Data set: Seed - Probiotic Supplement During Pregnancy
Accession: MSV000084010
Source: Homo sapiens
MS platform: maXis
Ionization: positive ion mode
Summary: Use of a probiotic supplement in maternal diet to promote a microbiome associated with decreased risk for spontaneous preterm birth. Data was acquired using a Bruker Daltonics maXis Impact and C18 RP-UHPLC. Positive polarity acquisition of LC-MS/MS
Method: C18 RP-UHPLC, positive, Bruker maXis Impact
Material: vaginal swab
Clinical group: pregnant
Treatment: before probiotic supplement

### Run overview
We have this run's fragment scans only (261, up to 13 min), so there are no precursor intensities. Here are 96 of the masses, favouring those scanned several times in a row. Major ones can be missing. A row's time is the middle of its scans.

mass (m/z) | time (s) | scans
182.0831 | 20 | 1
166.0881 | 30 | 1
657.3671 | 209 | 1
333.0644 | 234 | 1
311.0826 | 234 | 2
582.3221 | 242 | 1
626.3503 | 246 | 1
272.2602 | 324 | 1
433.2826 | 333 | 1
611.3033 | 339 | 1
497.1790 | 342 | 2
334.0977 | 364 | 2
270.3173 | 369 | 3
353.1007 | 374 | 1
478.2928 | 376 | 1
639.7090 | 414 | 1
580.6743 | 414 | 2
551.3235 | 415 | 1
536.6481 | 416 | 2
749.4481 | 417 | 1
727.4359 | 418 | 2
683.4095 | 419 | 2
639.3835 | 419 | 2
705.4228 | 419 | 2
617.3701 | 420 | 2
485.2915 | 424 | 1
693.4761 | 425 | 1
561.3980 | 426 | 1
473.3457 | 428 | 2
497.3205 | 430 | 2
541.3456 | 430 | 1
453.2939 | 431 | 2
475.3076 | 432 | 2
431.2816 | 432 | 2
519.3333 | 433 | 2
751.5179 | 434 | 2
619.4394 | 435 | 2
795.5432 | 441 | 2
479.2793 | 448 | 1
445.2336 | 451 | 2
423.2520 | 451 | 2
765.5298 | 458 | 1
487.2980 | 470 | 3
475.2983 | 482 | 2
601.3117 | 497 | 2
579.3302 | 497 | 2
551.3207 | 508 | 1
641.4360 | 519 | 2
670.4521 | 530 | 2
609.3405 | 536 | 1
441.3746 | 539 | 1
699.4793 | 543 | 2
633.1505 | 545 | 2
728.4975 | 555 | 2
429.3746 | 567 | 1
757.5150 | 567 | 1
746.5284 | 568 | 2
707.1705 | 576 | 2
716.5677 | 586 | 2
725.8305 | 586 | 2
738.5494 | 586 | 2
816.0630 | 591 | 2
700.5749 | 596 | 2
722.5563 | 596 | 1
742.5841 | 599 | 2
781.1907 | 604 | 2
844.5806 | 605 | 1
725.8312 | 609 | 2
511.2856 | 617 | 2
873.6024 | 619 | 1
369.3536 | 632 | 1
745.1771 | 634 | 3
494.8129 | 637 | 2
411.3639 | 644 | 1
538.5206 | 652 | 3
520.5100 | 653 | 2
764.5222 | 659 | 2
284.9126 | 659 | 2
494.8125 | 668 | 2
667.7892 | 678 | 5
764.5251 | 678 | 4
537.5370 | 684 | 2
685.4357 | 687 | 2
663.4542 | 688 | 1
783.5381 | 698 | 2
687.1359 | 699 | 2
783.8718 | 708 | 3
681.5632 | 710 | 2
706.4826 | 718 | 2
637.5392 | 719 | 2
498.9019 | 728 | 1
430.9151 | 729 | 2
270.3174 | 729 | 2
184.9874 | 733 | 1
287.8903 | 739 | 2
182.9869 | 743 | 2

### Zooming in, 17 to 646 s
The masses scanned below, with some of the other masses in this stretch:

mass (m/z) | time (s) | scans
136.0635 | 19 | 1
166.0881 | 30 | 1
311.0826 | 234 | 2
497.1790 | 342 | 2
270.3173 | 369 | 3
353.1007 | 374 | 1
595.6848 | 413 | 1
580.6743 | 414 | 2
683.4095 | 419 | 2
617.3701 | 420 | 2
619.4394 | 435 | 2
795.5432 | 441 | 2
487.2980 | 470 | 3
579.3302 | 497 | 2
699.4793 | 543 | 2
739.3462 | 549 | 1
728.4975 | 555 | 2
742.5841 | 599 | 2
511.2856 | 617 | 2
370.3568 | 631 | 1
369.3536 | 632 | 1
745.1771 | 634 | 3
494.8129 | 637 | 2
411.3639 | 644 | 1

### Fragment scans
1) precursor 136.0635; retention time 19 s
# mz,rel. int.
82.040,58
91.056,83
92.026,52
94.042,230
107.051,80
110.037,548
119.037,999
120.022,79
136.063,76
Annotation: Tentative composition C5H6N5+. This scan alone may not settle the call. Estimated probability 0.87.
Annotated peaks:
m/z 82.040 C3H4N3+ (C2H2N2 lost)
m/z 92.026 C4H2N3+ (CH4N2 lost)
m/z 119.037 C5H3N4+ (NH3 lost)
m/z 136.063 C5H6N5+ (precursor)

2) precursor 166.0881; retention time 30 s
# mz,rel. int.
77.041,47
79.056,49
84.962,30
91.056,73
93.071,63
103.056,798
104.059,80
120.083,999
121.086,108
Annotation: Tentative composition C9H12NO2+. This scan alone may not settle the call. Estimated probability 0.71.
Annotated peaks:
m/z 77.041 C6H5+ (C3H7NO2 lost)
m/z 79.056 C6H7+ (C3H5NO2 lost)
m/z 91.056 C7H7+ (C2H5NO2 lost)
m/z 93.071 C7H9+ (C2H3NO2 lost)
m/z 103.056 C8H7+ (CH5NO2 lost)
m/z 120.083 C8H10N+ (CH2O2 lost)
Possible structures for C9H11NO2 [M+H]+ (probability):
Phenylalanine, NC(Cc1ccccc1)C(=O)O, p=0.19
none of these, p=0.81

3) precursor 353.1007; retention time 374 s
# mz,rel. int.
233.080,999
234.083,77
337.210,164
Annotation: Likely formula C18H18O6 ([M+Na]+, ion C18H18NaO6+). Estimated probability 0.74.
Possible structures for C18H18O6 [M+Na]+ (probability):
4-(2-hydroxybenzoyl)oxybutyl 2-hydroxybenzoate, O=C(OCCCCOC(=O)c1ccccc1O)c1ccccc1O (in silico), p=0.07
3-(2-hydroxybenzoyl)oxybutyl 2-hydroxybenzoate, CC(CCOC(=O)c1ccccc1O)OC(=O)c1ccccc1O, p=0.05
none of these, p=0.88

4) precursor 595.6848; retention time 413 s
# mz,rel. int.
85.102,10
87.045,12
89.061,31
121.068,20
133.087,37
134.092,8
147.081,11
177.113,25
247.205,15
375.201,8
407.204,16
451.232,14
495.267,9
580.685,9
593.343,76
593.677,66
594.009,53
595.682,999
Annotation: Fragments with one fitting formula: 89.061 C4H9O2+, 87.045 C4H7O2+, 85.102 C6H13+. Often a marker: 89.061 (polyethylene glycol unit); isomers are possible.

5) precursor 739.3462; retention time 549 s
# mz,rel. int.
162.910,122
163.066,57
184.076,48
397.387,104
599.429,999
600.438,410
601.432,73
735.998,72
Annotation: No confident match or formula.

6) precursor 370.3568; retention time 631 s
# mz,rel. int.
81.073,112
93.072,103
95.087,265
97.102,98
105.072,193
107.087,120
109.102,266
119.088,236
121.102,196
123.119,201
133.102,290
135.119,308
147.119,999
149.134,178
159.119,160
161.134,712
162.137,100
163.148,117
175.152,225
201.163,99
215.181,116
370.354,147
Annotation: Tentative composition C27H45+. What was isolated is the M+1 isotope of that ion. Estimated probability 0.54.

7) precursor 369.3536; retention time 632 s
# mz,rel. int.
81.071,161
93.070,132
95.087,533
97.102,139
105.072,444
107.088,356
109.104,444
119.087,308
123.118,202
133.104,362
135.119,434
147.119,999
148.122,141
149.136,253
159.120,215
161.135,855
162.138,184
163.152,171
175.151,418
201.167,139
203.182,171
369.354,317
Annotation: Ion formula C27H45+; adduct and structure open.

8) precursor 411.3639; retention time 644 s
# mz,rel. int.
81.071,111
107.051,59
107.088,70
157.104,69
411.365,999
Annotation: Ion formula C29H47O+; adduct and structure open. Estimated probability 0.97. Class: Steroids and steroid derivatives. This scan alone may not settle the call.
Annotated peaks:
m/z 81.071 C6H9+
m/z 107.051 C7H7O+
m/z 411.365 C29H47O+ (precursor)
Possible structures (probability):
Stigmasta-3,5-dien-7-one, CCC(CCC(C)C1CCC2C3C(=O)C=C4C=CCCC4(C)C3CCC12C)C(C)C as [M+H]+, p=0.07
6alpha-hydroxystigmast-4-en-3-one, CCC(CCC(C)C1CCC2C3CC(O)C4=CC(=O)CCC4(C)C3CCC12C)C(C)C as [M+H-H2O]+, p=0.04
none of these, p=0.89

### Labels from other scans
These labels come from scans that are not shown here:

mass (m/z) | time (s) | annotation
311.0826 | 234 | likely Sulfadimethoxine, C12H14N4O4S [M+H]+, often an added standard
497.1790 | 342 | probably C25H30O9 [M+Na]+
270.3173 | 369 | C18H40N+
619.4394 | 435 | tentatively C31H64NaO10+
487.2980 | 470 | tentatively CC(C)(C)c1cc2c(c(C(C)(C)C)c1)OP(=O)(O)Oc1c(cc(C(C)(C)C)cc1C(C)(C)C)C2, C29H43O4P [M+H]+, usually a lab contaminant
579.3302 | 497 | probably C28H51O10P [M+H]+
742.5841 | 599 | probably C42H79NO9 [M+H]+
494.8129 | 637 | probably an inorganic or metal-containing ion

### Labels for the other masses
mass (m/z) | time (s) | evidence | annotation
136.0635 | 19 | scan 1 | tentatively C5H6N5+
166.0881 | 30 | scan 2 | tentatively C9H12NO2+
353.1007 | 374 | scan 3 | probably C18H18O6 [M+Na]+
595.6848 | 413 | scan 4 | no label
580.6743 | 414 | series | likely a PEG-type polymer or detergent, one of a series 44.026 Da apart in neutral mass
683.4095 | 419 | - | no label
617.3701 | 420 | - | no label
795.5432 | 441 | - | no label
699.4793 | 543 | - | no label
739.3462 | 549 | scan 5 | no label
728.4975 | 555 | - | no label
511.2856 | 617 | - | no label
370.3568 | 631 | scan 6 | perhaps an isotope peak of C27H45+
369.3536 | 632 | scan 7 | probably C27H45+
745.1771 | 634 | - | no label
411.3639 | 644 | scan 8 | probably C29H47O+